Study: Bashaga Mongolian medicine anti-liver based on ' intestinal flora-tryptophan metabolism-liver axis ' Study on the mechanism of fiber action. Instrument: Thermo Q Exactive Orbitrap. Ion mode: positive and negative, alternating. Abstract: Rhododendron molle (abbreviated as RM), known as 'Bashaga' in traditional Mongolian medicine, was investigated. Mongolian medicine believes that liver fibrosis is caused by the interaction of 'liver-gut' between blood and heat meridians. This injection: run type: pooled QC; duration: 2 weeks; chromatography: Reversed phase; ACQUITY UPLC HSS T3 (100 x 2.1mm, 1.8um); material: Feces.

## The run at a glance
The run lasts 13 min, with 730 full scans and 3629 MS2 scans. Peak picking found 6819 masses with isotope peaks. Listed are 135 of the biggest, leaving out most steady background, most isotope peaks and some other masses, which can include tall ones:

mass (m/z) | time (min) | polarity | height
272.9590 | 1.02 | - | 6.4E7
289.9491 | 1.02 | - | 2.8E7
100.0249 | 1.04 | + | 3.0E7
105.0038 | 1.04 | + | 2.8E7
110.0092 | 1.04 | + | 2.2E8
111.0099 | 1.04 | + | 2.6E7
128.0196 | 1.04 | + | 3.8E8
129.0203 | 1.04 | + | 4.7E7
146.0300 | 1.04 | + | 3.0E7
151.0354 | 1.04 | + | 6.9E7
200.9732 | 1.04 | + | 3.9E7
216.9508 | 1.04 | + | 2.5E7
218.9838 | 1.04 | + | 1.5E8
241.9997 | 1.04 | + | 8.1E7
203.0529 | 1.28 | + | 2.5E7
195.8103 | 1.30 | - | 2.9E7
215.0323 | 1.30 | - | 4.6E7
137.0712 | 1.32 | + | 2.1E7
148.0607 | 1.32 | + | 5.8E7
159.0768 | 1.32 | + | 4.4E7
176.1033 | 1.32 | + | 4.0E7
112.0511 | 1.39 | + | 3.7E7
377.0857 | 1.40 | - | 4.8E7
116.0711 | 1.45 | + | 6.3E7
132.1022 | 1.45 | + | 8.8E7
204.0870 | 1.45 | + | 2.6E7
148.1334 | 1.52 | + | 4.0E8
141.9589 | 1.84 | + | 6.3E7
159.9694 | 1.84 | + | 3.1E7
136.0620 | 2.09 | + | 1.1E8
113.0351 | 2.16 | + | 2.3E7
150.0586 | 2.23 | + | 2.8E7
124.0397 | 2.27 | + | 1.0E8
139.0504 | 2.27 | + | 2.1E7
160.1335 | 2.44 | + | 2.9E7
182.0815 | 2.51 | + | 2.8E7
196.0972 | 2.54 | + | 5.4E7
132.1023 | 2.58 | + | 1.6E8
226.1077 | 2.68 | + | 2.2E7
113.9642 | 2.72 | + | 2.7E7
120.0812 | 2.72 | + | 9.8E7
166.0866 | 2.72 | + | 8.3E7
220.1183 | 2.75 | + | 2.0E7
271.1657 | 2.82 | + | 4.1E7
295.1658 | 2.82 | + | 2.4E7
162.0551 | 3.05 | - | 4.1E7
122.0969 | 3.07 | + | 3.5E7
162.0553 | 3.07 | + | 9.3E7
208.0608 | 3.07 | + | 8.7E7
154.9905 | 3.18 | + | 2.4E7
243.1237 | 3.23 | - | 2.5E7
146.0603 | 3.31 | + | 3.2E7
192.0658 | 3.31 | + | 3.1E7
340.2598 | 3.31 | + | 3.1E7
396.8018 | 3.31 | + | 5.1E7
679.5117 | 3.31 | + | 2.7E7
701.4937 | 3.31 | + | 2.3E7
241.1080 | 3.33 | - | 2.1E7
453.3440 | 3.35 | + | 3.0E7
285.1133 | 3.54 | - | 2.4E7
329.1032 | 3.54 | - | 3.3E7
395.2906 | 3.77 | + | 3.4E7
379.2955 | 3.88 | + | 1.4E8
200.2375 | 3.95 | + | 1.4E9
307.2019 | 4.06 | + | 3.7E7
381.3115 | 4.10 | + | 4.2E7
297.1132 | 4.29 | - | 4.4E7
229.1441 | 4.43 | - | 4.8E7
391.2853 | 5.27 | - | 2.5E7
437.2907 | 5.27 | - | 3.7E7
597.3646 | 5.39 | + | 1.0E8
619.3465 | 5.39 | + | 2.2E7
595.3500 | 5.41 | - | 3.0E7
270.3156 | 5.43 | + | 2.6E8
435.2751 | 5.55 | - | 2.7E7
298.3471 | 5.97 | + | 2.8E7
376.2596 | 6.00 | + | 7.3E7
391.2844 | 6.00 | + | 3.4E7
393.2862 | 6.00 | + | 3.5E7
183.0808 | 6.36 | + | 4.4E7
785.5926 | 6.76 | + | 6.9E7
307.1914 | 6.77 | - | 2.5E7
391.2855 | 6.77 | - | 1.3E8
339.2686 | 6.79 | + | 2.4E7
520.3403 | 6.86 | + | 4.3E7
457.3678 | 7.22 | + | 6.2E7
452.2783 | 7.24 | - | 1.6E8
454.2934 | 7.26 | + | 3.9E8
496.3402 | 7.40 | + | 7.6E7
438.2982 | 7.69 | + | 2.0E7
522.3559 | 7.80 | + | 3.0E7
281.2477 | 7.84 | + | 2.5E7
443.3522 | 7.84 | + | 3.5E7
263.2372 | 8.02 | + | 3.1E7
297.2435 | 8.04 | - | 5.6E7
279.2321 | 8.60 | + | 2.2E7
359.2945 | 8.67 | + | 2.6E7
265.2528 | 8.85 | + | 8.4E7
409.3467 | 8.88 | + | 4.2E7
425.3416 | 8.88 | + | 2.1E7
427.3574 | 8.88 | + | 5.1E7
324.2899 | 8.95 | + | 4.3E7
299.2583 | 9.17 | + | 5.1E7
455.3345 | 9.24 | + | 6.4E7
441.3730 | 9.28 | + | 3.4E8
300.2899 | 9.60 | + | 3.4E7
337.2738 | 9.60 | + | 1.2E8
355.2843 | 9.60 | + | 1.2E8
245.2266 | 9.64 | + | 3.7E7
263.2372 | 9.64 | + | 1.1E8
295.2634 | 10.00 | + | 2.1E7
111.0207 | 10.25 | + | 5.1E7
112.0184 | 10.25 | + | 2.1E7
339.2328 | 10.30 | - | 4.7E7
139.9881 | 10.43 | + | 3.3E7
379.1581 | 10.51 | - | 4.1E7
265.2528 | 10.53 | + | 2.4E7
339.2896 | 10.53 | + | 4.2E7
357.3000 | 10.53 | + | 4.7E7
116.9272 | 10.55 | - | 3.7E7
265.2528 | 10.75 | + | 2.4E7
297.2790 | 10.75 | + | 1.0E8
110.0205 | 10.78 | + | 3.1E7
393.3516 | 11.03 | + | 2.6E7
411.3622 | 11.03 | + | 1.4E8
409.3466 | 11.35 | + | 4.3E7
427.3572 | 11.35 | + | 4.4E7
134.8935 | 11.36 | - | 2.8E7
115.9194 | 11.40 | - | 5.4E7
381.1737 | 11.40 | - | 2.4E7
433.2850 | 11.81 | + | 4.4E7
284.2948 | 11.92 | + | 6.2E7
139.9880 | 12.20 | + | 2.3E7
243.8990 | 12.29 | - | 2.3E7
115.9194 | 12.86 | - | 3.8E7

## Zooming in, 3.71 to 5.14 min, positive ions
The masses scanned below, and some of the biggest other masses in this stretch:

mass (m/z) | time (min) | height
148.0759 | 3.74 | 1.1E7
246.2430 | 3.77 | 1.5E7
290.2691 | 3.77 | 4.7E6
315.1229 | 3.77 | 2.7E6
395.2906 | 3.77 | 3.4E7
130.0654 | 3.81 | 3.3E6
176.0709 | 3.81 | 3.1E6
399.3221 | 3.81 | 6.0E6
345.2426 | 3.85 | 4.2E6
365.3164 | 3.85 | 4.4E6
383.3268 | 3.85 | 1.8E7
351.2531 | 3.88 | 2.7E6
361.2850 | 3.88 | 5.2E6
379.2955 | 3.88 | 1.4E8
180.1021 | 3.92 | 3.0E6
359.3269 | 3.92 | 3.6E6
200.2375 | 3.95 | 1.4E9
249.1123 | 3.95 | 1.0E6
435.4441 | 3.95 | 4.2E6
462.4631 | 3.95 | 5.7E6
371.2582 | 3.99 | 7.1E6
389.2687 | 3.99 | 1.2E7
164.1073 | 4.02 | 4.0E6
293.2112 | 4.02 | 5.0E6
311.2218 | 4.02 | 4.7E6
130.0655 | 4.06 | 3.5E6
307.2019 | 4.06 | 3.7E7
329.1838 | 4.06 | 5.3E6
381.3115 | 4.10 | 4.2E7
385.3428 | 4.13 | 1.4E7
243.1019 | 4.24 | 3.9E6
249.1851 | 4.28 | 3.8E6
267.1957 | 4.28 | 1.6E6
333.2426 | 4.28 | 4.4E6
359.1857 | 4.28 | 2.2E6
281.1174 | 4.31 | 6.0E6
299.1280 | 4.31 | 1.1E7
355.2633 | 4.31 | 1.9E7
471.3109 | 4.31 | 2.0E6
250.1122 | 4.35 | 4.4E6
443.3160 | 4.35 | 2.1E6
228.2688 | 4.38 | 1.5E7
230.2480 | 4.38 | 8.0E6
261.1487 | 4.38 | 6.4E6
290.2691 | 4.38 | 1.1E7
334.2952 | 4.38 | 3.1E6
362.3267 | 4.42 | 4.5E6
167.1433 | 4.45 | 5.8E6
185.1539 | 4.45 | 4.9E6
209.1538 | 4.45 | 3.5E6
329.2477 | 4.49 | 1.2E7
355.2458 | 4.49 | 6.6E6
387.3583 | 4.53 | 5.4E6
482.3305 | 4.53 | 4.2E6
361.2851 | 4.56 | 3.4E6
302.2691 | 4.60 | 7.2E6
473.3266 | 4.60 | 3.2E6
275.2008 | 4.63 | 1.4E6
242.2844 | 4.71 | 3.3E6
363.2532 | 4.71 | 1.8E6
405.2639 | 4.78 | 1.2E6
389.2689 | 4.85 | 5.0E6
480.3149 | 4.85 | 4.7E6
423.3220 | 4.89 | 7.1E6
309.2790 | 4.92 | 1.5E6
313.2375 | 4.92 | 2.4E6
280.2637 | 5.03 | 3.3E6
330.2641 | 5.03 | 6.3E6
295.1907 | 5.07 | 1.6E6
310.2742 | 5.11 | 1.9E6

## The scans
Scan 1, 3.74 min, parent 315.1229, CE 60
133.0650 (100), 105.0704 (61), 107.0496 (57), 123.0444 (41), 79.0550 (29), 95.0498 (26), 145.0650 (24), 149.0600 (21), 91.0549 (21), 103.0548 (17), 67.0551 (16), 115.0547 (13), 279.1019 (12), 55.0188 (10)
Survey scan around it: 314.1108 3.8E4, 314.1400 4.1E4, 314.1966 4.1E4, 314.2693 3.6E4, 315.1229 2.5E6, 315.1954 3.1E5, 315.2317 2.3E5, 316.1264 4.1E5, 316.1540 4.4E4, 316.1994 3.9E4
Ion C18H19O5+, likely [M+H]+ of C18H18O5; structure open. Confidence 0.81.
Annotated peaks:
- 55.0188 C3H3O+
- 67.0551 C5H7+
- 79.0550 C6H7+
- 91.0549 C7H7+
- 95.0498 C6H7O+
- 103.0548 C8H7+
- 105.0704 C8H9+
- 107.0496 C7H7O+
- 115.0547 C9H7+
- 123.0444 C7H7O2+ (C11H12O3 lost)
- 133.0650 C9H9O+ (C9H10O4 lost)
- 145.0650 C10H9O+ (C8H10O4 lost)
- 149.0600 C9H9O2+ (C9H10O3 lost)
Chance of each structure for C18H18O5 [M+H]+:
- 15% 5-Hydroxyenterolactone, O=C1OCC(Cc2cccc(O)c2)C1Cc1cc(O)cc(O)c1
- 5% O=C1OCC(C(O)c2cccc(O)c2)C1Cc1cccc(O)c1
- 4% 6-Hydroxyenterolactone, O=C1OCC(Cc2cccc(O)c2)C1Cc1cc(O)ccc1O
- 3% 2-Hydroxyenterolactone, O=C1OCC(Cc2cccc(O)c2)C1Cc1cccc(O)c1O
- 73% none of these

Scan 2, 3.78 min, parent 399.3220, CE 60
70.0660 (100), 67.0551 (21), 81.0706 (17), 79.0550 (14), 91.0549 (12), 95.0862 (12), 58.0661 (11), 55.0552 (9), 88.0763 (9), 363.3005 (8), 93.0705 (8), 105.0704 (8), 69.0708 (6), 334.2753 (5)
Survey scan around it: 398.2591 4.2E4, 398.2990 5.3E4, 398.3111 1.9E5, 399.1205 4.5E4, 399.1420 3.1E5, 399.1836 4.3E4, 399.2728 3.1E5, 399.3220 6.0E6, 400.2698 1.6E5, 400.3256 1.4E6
Ion C22H43N2O4+, likely [M+H]+ of C22H42N2O4; structure open. Confidence 0.90.
Annotated peaks:
- 55.0552 C4H7+
- 58.0661 C3H8N+
- 67.0551 C5H7+
- 69.0708 C5H9+
- 70.0660 C4H8N+
- 79.0550 C6H7+
- 81.0706 C6H9+
- 88.0763 C4H10NO+
- 91.0549 C7H7+
- 93.0705 C7H9+
- 95.0862 C7H11+
- 105.0704 C8H9+
- 334.2753 C21H36NO2+

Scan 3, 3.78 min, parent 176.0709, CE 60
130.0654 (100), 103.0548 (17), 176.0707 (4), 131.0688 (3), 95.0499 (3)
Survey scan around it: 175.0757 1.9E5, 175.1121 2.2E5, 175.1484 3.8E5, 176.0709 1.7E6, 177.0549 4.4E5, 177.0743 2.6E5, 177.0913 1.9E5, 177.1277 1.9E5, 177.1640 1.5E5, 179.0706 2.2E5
The ion is C10H10NO2+. Possibly formed in the source. Confidence 1.00.
Annotated peaks:
- 103.0548 C8H7+ (C2H3NO2 lost)
- 130.0654 C9H8N+ (CH2O2 lost)
- 176.0707 precursor

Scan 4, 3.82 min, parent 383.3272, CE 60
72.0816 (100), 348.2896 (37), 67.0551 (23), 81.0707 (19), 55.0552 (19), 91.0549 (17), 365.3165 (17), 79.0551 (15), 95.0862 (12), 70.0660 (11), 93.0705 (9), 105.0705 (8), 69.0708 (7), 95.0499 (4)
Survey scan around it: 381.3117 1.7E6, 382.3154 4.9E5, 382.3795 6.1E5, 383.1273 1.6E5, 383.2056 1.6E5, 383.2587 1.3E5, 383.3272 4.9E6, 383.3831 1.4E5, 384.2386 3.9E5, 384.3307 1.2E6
Ion C22H43N2O3+, likely [M+H]+ of C22H42N2O3; structure open. Confidence 0.96.
Annotated peaks:
- 55.0552 C4H7+
- 67.0551 C5H7+
- 69.0708 C5H9+
- 70.0660 C4H8N+
- 72.0816 C4H10N+
- 79.0551 C6H7+
- 81.0707 C6H9+
- 91.0549 C7H7+
- 93.0705 C7H9+
- 95.0499 C6H7O+
- 95.0862 C7H11+
- 105.0705 C8H9+

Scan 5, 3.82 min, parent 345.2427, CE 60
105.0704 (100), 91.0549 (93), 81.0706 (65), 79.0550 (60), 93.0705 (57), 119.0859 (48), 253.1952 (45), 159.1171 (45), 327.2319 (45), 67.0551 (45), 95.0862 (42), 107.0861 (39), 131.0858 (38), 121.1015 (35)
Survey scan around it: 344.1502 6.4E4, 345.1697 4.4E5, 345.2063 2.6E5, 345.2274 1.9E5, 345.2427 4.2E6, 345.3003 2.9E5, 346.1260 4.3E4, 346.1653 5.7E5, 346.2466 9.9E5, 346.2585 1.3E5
The ion is C22H33O3+. Confidence 0.99.
Annotated peaks:
- 67.0551 C5H7+
- 79.0550 C6H7+
- 81.0706 C6H9+
- 91.0549 C7H7+
- 93.0705 C7H9+
- 95.0862 C7H11+
- 105.0704 C8H9+
- 107.0861 C8H11+
- 119.0859 C9H11+
- 121.1015 C9H13+
- 131.0858 C10H11+
- 159.1171 C12H15+ (C10H18O3 lost)

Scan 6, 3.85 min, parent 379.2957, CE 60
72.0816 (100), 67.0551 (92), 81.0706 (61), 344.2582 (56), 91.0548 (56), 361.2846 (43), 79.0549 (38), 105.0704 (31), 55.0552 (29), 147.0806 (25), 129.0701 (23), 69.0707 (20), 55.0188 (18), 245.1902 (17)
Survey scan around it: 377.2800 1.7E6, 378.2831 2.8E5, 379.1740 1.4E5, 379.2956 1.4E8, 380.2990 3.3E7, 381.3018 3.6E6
Ion C22H39N2O3+, likely [M+H]+ of C22H38N2O3; structure open. Confidence 0.72.
Annotated peaks:
- 55.0188 C3H3O+
- 55.0552 C4H7+
- 67.0551 C5H7+
- 69.0707 C5H9+
- 72.0816 C4H10N+
- 79.0549 C6H7+
- 81.0706 C6H9+
- 91.0548 C7H7+
- 105.0704 C8H9+
- 129.0701 C10H9+
- 147.0806 C10H11O+

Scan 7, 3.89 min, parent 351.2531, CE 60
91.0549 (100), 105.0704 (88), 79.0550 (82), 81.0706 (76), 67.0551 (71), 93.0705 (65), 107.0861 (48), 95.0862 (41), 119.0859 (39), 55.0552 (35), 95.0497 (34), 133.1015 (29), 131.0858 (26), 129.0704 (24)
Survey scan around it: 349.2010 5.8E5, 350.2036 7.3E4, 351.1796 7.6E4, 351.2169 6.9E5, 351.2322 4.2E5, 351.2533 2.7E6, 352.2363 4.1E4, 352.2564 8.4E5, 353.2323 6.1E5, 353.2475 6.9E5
Ion C21H35O4+, likely [M+H]+ of C21H34O4; structure open. Confidence 0.95.
Annotated peaks:
- 55.0552 C4H7+
- 67.0551 C5H7+
- 79.0550 C6H7+
- 81.0706 C6H9+
- 91.0549 C7H7+
- 93.0705 C7H9+
- 95.0497 C6H7O+
- 95.0862 C7H11+
- 105.0704 C8H9+
- 107.0861 C8H11+
- 119.0859 C9H11+
- 129.0704 C10H9+
- 131.0858 C10H11+
- 133.1015 C10H13+
Chance of each structure for C21H34O4 [M+H]+:
- 24% Tetrahydrocorticosterone, CC12CC(O)C3C(CCC4CC(O)CCC43C)C1CCC2C(=O)CO
- 76% none of these

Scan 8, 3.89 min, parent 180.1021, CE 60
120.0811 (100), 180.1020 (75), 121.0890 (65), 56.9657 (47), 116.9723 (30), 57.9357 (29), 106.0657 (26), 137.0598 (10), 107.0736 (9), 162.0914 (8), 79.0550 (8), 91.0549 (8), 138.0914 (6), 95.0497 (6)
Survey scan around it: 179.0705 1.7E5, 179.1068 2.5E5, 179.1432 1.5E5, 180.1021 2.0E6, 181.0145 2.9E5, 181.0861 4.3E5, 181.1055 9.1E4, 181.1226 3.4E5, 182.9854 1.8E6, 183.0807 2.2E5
The ion is C10H14NO2+. Confidence 0.98.
Annotated peaks:
- 79.0550 C6H7+ (C4H7NO2 lost)
- 91.0549 C7H7+ (C3H7NO2 lost)
- 95.0497 C6H7O+ (C4H7NO lost)
- 106.0657 C7H8N+ (C3H6O2 lost)
- 120.0811 C8H10N+ (C2H4O2 lost)
- 121.0890 C8H11N+•
- 137.0598 C8H9O2+ (C2H5N lost)
- 138.0914 C8H12NO+ (C2H2O lost)
- 162.0914 C10H12NO+ (H2O lost)
- 180.1020 precursor

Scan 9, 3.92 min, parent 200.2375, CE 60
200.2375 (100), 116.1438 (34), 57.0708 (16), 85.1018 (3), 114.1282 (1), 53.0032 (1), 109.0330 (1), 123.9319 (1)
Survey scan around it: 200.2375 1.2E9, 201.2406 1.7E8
The ion is C13H30N+. Confidence 1.00.
Annotated peaks:
- 57.0708 C4H9+ (C9H21N lost)
- 85.1018 C6H13+ (C7H17N lost)
- 116.1438 C7H18N+ (C6H12 lost)
- 200.2375 precursor

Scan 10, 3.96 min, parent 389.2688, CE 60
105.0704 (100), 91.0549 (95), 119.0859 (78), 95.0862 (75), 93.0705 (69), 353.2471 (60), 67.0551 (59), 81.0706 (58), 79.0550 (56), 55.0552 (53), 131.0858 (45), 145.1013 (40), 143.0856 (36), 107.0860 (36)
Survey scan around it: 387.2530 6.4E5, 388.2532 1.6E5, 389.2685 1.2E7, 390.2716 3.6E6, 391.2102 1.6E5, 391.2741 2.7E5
Level 3: related to the [M+H-H2O]+ ion of Gitoxigenin, CC12CCC(O)CC1CCC1C2CCC2(C)C(C3=CC(=O)OC3)C(O)CC12O, with +CH4 (+16.0313 Da). That gives C24H37O4+. Treat the relationship as a lead only.
Annotated peaks:
- 67.0551 C5H7+
- 79.0550 C6H7+
- 81.0706 C6H9+
- 91.0549 C7H7+
- 93.0705 C7H9+
- 95.0862 C7H11+
- 105.0704 C8H9+
- 107.0860 C8H11+
- 119.0859 C9H11+
- 131.0858 C10H11+
- 143.0856 C11H11+
- 145.1013 C11H13+

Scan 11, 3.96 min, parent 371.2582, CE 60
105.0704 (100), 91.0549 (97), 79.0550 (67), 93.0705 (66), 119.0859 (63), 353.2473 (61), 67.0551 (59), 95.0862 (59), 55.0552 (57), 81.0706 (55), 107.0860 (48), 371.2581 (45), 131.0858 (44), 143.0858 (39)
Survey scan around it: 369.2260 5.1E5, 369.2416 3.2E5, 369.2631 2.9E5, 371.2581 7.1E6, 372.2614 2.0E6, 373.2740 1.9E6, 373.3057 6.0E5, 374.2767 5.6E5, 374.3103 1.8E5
The ion is C24H35O3+. Confidence 0.99.
Annotated peaks:
- 55.0552 C4H7+
- 67.0551 C5H7+
- 79.0550 C6H7+
- 81.0706 C6H9+
- 91.0549 C7H7+
- 93.0705 C7H9+
- 95.0862 C7H11+
- 105.0704 C8H9+
- 107.0860 C8H11+
- 119.0859 C9H11+
- 131.0858 C10H11+
- 143.0858 C11H11+
- 371.2581 precursor

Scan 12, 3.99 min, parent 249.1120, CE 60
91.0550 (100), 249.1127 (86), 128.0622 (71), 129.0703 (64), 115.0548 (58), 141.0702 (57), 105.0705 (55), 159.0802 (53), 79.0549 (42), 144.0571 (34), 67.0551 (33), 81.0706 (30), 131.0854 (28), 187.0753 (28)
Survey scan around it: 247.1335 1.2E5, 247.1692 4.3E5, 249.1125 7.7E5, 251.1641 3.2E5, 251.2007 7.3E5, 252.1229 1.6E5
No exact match. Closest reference: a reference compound, C=C1C(=O)OC2C1CCC(C)C(CCC(=O)O)C2(C)O ([M+H-2H2O]+ 247.1329), shifted by +1.9793 (+O -CH2). That gives C14H17O4+. The link is tentative.
Annotated peaks:
- 67.0551 C5H7+ (C9H10O4 lost)
- 79.0549 C6H7+ (C8H10O4 lost)
- 81.0706 C6H9+ (C8H8O4 lost)
- 91.0550 C7H7+ (C7H10O4 lost)
- 105.0705 C8H9+ (C6H8O4 lost)
- 115.0548 C9H7+ (C5H10O4 lost)
- 128.0622 C10H8+•
- 129.0703 C10H9+ (C4H8O4 lost)
- 131.0854 C10H11+ (C4H6O4 lost)
- 141.0702 C11H9+ (C3H8O4 lost)
- 144.0571 C10H8O+•
- 249.1127 precursor

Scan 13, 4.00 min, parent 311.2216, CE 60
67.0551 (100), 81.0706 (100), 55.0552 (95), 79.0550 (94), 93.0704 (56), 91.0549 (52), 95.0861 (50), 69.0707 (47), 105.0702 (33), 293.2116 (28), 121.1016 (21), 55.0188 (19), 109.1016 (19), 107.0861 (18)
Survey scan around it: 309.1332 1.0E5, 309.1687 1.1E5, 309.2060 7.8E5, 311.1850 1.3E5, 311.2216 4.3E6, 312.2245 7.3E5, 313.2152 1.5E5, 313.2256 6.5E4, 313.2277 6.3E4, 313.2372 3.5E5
The ion is C18H31O4+. Confidence 1.00.
Annotated peaks:
- 55.0188 C3H3O+
- 55.0552 C4H7+
- 67.0551 C5H7+
- 69.0707 C5H9+
- 79.0550 C6H7+
- 81.0706 C6H9+
- 91.0549 C7H7+
- 93.0704 C7H9+
- 95.0861 C7H11+
- 105.0702 C8H9+
- 107.0861 C8H11+
- 109.1016 C8H13+
- 121.1016 C9H13+ (C9H18O4 lost)
Chance of each structure for C18H30O4 [M+H]+:
- 24% Sterebin A, CC(=O)C=CC1C(C)(O)C(O)C(O)C2C(C)(C)CCCC21C
- 76% none of these

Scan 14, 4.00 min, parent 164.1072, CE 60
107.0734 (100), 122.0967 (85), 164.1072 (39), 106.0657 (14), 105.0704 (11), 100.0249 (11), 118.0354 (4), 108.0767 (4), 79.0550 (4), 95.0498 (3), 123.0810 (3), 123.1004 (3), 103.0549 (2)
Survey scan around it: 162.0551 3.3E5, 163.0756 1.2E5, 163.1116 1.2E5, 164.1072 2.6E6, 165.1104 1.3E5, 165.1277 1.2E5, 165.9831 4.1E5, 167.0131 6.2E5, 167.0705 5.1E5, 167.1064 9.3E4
Ion C10H14NO+, likely [M+H]+ of C10H13NO; structure open. Confidence 0.98. Class: Benzene and substituted derivatives.
Annotated peaks:
- 105.0704 C8H9+ (C2H5NO lost)
- 106.0657 C7H8N+ (C3H6O lost)
- 107.0734 C7H9N+•
- 122.0967 C8H12N+ (C2H2O lost)
- 164.1072 precursor
Chance of each structure for C10H13NO [M+H]+:
- 5% N-(2,4-Dimethylphenyl)acetamide, CC(=O)Nc1ccc(C)cc1C
- 5% N-(5-methyl-3-methylidenecyclohexa-1,5-dien-1-yl)acetamide, C=C1C=C(NC(C)=O)C=C(C)C1
- 3% N-(3,4-dimethylphenyl)acetamide, CC(=O)Nc1ccc(C)c(C)c1
- 87% none of these

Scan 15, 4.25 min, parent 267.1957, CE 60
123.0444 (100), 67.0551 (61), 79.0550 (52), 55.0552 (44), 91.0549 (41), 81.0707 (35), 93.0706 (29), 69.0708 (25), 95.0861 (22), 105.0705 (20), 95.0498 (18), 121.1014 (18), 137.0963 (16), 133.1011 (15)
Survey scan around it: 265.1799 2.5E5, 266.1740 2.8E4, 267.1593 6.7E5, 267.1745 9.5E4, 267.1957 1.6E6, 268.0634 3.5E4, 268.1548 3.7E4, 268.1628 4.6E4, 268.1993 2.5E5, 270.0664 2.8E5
The ion is C16H27O3+. Confidence 0.99.
Annotated peaks:
- 55.0552 C4H7+
- 67.0551 C5H7+
- 69.0708 C5H9+ (C11H18O3 lost)
- 79.0550 C6H7+ (C10H20O3 lost)
- 81.0707 C6H9+ (C10H18O3 lost)
- 91.0549 C7H7+ (C9H20O3 lost)
- 93.0706 C7H9+ (C9H18O3 lost)
- 95.0498 C6H7O+ (C10H20O2 lost)
- 95.0861 C7H11+ (C9H16O3 lost)
- 105.0705 C8H9+ (C8H18O3 lost)
- 121.1014 C9H13+ (C7H14O3 lost)
- 123.0444 C7H7O2+ (C9H20O lost)
- 133.1011 C10H13+ (C6H14O3 lost)
- 137.0963 C9H13O+ (C7H14O2 lost)

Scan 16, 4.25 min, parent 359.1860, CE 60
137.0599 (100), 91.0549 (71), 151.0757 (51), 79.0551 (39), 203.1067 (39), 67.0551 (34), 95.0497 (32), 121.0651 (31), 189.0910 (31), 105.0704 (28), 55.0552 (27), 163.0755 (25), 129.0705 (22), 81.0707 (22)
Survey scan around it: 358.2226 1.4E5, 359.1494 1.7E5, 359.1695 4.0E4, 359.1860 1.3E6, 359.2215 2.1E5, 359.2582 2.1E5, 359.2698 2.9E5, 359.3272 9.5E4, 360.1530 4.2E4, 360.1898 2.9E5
The ion is C21H27O5+. Confidence 1.00.
Annotated peaks:
- 55.0552 C4H7+
- 67.0551 C5H7+
- 79.0551 C6H7+
- 81.0707 C6H9+
- 91.0549 C7H7+
- 95.0497 C6H7O+
- 105.0704 C8H9+
- 121.0651 C8H9O+
- 129.0705 C10H9+
- 137.0599 C8H9O2+
- 151.0757 C9H11O2+
- 163.0755 C10H11O2+ (C11H16O3 lost)

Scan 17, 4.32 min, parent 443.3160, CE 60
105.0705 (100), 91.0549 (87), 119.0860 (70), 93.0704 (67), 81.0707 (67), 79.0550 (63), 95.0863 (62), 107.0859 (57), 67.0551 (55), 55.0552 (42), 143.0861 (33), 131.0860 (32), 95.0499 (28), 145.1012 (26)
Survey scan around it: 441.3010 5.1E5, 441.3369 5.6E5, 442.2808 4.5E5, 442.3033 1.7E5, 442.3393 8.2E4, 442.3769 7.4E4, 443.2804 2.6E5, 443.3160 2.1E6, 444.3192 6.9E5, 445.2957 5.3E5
The ion is C28H43O4+. Confidence 0.99.
Annotated peaks:
- 55.0552 C4H7+
- 67.0551 C5H7+
- 79.0550 C6H7+
- 81.0707 C6H9+
- 91.0549 C7H7+
- 93.0704 C7H9+
- 95.0499 C6H7O+
- 95.0863 C7H11+
- 105.0705 C8H9+
- 107.0859 C8H11+
- 119.0860 C9H11+
- 131.0860 C10H11+
- 143.0861 C11H11+
- 145.1012 C11H13+

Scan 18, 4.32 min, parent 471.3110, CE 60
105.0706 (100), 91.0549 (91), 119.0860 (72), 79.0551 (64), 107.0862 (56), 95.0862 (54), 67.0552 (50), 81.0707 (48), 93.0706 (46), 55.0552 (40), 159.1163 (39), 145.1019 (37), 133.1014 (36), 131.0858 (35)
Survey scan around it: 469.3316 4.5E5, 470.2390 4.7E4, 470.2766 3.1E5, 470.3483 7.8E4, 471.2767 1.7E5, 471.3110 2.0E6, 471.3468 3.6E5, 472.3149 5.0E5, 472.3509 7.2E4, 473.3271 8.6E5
Tentative composition C29H43O5+. Confidence 0.50.
Annotated peaks:
- 55.0552 C4H7+
- 67.0552 C5H7+
- 79.0551 C6H7+
- 81.0707 C6H9+
- 91.0549 C7H7+
- 93.0706 C7H9+
- 95.0862 C7H11+
- 105.0706 C8H9+
- 107.0862 C8H11+
- 119.0860 C9H11+
- 131.0858 C10H11+
- 133.1014 C10H13+
- 145.1019 C11H13+

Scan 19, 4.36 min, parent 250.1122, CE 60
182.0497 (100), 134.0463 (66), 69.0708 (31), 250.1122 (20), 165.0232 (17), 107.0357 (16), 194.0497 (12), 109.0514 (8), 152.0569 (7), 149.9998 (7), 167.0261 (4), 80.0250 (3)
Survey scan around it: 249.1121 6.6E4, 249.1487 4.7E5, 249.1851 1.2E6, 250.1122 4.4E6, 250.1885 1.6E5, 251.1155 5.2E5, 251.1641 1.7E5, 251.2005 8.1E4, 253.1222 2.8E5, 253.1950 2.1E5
Ion C11H16N5S+, likely [M+H]+ of C11H15N5S; structure open. Confidence 0.95. Class: Imidazopyrimidines.
Annotated peaks:
- 69.0708 C5H9+ (C6H7N5S lost)
- 107.0357 C4H3N4+ (C7H13NS lost)
- 109.0514 C4H5N4+ (C7H11NS lost)
- 134.0463 C5H4N5+ (C6H12S lost)
- 165.0232 C6H5N4S+ (C5H11N lost)
- 182.0497 C6H8N5S+ (C5H8 lost)
- 194.0497 C7H8N5S+ (C4H8 lost)
- 250.1122 precursor
Chance of each structure for C11H15N5S [M+H]+:
- 34% N-(3-methylbut-2-enyl)-2-methylsulfanyl-7H-purin-6-amine, CSc1nc(NCC=C(C)C)c2[nH]cnc2n1
- 66% none of these

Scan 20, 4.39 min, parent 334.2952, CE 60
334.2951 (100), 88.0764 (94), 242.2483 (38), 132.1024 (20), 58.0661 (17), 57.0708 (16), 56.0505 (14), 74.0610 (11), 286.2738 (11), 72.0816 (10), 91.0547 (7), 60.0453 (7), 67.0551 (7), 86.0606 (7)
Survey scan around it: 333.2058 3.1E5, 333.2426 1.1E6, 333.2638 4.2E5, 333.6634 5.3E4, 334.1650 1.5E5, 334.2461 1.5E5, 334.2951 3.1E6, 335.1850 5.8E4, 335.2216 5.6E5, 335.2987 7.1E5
The ion is C18H40NO4+. Confidence 0.97. Class: Organonitrogen compounds.
Annotated peaks:
- 56.0505 C3H6N+
- 57.0708 C4H9+
- 58.0661 C3H8N+
- 60.0453 C2H6NO+
- 67.0551 C5H7+
- 72.0816 C4H10N+
- 74.0610 C3H8NO+
- 86.0606 C4H8NO+
- 88.0764 C4H10NO+
- 91.0547 C7H7+
- 132.1024 C6H14NO2+
- 242.2483 C15H32NO+ (C3H8O3 lost)
- 334.2951 precursor

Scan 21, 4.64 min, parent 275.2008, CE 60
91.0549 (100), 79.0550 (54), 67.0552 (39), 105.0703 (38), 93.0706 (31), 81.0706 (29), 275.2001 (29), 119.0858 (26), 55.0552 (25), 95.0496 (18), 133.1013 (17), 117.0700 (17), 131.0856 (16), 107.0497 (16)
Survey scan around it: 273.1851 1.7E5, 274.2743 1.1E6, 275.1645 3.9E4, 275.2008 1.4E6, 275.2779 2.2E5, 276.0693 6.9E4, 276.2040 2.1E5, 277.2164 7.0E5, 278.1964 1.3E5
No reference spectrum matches. Formula: undetermined. By mass alone: 119.0858 C9H11+, 117.0700 C9H9+, 107.0497 C7H7O+, 105.0703 C8H9+, 95.0496 C6H7O+, 93.0706 C7H9+, 91.0549 C7H7+, 81.0706 C6H9+, 79.0550 C6H7+.

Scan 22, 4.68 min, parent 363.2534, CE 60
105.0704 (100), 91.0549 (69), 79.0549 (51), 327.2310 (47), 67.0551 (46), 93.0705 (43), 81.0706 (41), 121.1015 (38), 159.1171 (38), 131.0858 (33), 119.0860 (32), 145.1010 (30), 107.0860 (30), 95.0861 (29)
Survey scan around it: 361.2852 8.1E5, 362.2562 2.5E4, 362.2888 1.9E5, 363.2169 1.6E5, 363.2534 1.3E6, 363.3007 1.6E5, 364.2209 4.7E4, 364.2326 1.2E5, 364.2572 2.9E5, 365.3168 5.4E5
The ion is C22H35O4+. Confidence 1.00.
Annotated peaks:
- 67.0551 C5H7+
- 79.0549 C6H7+
- 81.0706 C6H9+
- 91.0549 C7H7+
- 93.0705 C7H9+
- 95.0861 C7H11+
- 105.0704 C8H9+
- 107.0860 C8H11+
- 119.0860 C9H11+
- 121.1015 C9H13+
- 131.0858 C10H11+
- 145.1010 C11H13+
- 159.1171 C12H15+

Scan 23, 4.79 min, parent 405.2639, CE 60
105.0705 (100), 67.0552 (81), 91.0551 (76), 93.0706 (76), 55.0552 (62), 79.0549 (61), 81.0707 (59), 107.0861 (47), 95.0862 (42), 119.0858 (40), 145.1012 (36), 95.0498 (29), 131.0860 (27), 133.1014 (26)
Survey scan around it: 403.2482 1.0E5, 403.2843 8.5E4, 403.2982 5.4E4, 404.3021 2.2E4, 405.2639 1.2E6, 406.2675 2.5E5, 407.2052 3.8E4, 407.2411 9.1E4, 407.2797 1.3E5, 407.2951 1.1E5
The ion is C24H37O5+. Confidence 0.99.
Annotated peaks:
- 55.0552 C4H7+
- 67.0552 C5H7+
- 79.0549 C6H7+
- 81.0707 C6H9+
- 91.0551 C7H7+
- 93.0706 C7H9+
- 95.0498 C6H7O+
- 95.0862 C7H11+
- 105.0705 C8H9+
- 107.0861 C8H11+
- 119.0858 C9H11+
- 131.0860 C10H11+
- 133.1014 C10H13+
- 145.1012 C11H13+

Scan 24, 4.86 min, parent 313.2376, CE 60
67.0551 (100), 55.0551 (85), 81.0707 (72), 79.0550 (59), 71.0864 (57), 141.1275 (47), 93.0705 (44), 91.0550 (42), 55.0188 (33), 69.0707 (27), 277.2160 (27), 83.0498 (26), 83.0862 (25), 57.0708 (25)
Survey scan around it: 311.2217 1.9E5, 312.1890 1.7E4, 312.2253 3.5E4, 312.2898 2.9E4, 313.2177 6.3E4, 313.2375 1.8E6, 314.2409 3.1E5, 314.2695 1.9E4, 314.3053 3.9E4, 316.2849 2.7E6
The ion is C18H33O4+. Confidence 1.00.
Annotated peaks:
- 55.0188 C3H3O+
- 55.0551 C4H7+
- 57.0708 C4H9+
- 67.0551 C5H7+
- 69.0707 C5H9+
- 71.0864 C5H11+
- 79.0550 C6H7+
- 81.0707 C6H9+
- 83.0498 C5H7O+
- 83.0862 C6H11+
- 91.0550 C7H7+
- 93.0705 C7H9+
- 141.1275 C9H17O+ (C9H16O3 lost)

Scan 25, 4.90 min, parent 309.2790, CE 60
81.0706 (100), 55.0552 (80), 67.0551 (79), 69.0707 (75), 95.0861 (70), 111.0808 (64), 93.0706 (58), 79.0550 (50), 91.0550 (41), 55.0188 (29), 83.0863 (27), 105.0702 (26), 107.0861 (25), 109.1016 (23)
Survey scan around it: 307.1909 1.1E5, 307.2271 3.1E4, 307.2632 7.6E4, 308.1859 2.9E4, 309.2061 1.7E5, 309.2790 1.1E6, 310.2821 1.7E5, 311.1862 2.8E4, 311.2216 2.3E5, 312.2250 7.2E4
The ion is C20H37O2+. Confidence 1.00.
Annotated peaks:
- 55.0188 C3H3O+
- 55.0552 C4H7+
- 67.0551 C5H7+
- 69.0707 C5H9+
- 79.0550 C6H7+
- 81.0706 C6H9+
- 83.0863 C6H11+
- 91.0550 C7H7+
- 93.0706 C7H9+
- 95.0861 C7H11+
- 105.0702 C8H9+
- 107.0861 C8H11+
- 109.1016 C8H13+
- 111.0808 C7H11O+ (C13H26O lost)

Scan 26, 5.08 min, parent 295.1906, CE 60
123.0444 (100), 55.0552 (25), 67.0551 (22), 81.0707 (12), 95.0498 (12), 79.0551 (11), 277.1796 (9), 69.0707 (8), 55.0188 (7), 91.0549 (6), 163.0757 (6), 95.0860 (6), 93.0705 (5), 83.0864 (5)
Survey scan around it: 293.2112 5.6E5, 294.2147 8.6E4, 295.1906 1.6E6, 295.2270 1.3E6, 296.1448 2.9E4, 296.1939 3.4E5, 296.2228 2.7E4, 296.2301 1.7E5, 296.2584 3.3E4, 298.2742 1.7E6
Ion C17H27O4+, likely [M+H]+ of C17H26O4; structure open. Confidence 0.95.
Annotated peaks:
- 55.0188 C3H3O+
- 55.0552 C4H7+
- 67.0551 C5H7+
- 69.0707 C5H9+
- 79.0551 C6H7+
- 81.0707 C6H9+
- 83.0864 C6H11+
- 91.0549 C7H7+
- 93.0705 C7H9+
- 95.0498 C6H7O+
- 95.0860 C7H11+
- 123.0444 C7H7O2+ (C10H20O2 lost)
- 163.0757 C10H11O2+ (C7H16O2 lost)
Chance of each structure for C17H26O4 [M+H]+:
- 12% O=C(O)CCCCCCCCCCc1cc(O)cc(O)c1 (in silico)
- 4% 11-(3,4-dihydroxyphenyl)undecanoic acid, O=C(O)CCCCCCCCCCc1ccc(O)c(O)c1
- 3% 1-(3,5-dihydroxyphenyl)nonan-2-yl acetate, CCCCCCCC(Cc1cc(O)cc(O)c1)OC(C)=O
- 81% none of these

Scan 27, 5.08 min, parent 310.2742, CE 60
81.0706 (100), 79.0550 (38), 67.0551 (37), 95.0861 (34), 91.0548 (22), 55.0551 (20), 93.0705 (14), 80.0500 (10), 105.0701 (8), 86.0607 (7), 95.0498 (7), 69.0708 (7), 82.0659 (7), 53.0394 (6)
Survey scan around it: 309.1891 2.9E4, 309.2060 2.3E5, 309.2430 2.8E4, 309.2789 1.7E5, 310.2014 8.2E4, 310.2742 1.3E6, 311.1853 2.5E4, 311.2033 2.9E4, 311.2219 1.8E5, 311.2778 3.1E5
The ion is C19H36NO2+. Confidence 0.99.
Annotated peaks:
- 53.0394 C4H5+
- 55.0551 C4H7+
- 67.0551 C5H7+
- 69.0708 C5H9+
- 79.0550 C6H7+
- 80.0500 C5H6N+
- 81.0706 C6H9+
- 82.0659 C5H8N+
- 86.0607 C4H8NO+
- 91.0548 C7H7+
- 93.0705 C7H9+
- 95.0498 C6H7O+
- 95.0861 C7H11+
- 105.0701 C8H9+

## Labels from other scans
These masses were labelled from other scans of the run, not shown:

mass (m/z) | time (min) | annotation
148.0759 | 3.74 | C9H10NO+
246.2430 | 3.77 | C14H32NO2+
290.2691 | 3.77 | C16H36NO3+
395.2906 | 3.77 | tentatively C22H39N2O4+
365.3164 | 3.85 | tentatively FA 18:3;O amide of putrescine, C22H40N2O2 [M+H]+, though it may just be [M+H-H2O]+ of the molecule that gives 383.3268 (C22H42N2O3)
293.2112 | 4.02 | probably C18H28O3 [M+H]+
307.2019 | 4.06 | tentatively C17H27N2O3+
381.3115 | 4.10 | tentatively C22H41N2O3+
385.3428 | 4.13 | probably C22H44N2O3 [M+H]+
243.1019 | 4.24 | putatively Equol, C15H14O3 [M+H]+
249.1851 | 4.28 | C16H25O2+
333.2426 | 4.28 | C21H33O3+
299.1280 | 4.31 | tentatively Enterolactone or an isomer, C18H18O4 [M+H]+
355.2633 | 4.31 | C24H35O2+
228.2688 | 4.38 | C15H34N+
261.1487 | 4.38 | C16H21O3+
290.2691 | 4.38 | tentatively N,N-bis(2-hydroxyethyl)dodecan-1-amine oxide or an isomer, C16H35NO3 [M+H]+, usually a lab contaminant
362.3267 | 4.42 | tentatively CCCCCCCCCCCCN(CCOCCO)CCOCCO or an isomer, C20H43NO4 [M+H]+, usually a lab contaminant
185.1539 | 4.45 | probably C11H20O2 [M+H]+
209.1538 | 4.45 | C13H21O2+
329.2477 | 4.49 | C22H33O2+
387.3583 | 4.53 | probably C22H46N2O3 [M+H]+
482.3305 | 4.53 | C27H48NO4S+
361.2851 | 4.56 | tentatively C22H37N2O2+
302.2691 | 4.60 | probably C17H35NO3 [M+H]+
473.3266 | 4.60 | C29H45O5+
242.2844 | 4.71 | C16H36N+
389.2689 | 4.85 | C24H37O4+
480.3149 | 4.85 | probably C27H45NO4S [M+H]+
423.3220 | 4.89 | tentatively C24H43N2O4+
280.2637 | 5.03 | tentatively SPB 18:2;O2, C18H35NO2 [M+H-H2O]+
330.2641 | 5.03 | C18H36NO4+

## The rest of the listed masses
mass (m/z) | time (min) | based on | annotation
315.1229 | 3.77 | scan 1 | probably C18H18O5 [M+H]+
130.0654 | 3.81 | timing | probably an in-source fragment of the molecule that gives 176.0709 (C10H10NO2+)
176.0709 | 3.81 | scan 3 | C10H10NO2+
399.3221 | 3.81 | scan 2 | probably C22H42N2O4 [M+H]+
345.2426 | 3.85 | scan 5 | C22H33O3+
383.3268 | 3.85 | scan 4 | probably C22H42N2O3 [M+H]+
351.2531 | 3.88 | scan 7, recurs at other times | probably C21H34O4 [M+H]+ (perhaps background, or a peak's tail)
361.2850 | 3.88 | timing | probably [M+H-H2O]+ of the molecule that gives 379.2955 (C22H38N2O3)
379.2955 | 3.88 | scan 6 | probably C22H38N2O3 [M+H]+
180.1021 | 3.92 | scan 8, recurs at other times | C10H14NO2+ (perhaps background, or a peak's tail)
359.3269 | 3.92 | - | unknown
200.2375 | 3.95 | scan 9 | C13H30N+
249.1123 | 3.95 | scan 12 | C14H17O4+
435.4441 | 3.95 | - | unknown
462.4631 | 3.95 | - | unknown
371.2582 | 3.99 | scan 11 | C24H35O3+
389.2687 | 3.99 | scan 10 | C24H37O4+
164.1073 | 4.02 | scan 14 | probably C10H13NO [M+H]+
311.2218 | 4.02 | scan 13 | C18H31O4+
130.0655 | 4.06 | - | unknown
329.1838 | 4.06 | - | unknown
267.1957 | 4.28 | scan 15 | C16H27O3+
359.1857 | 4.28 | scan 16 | C21H27O5+
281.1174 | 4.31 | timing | probably [M+H-H2O]+ of the molecule that gives 299.1280 (tentatively Enterolactone or an isomer)
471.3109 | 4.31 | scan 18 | tentatively C29H43O5+
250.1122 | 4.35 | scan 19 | probably C11H15N5S [M+H]+
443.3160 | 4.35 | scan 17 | C28H43O4+
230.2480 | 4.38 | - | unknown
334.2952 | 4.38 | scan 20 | C18H40NO4+
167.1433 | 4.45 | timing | probably [M+H-H2O]+ of the molecule that gives 185.1539 (C11H20O2)
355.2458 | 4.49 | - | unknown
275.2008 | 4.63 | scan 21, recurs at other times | unknown (perhaps background, or a peak's tail)
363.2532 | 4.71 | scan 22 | C22H35O4+
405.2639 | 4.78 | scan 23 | C24H37O5+
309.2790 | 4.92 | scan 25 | C20H37O2+
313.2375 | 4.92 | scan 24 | C18H33O4+
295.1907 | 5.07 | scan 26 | probably C17H26O4 [M+H]+
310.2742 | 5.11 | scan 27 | C19H36NO2+

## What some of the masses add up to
- At 3.88 min, 2 masses probably come from one molecule, C22H38N2O3: 379.2955 [M+H]+ and 361.2850 [M+H-H2O]+.
- At 4.31 min, 2 masses probably come from one molecule, tentatively Enterolactone or an isomer (C18H18O4): 299.1280 [M+H]+ and 281.1174 [M+H-H2O]+.
- At 4.45 min, 2 masses probably come from one molecule, C11H20O2: 185.1539 [M+H]+ and 167.1433 [M+H-H2O]+.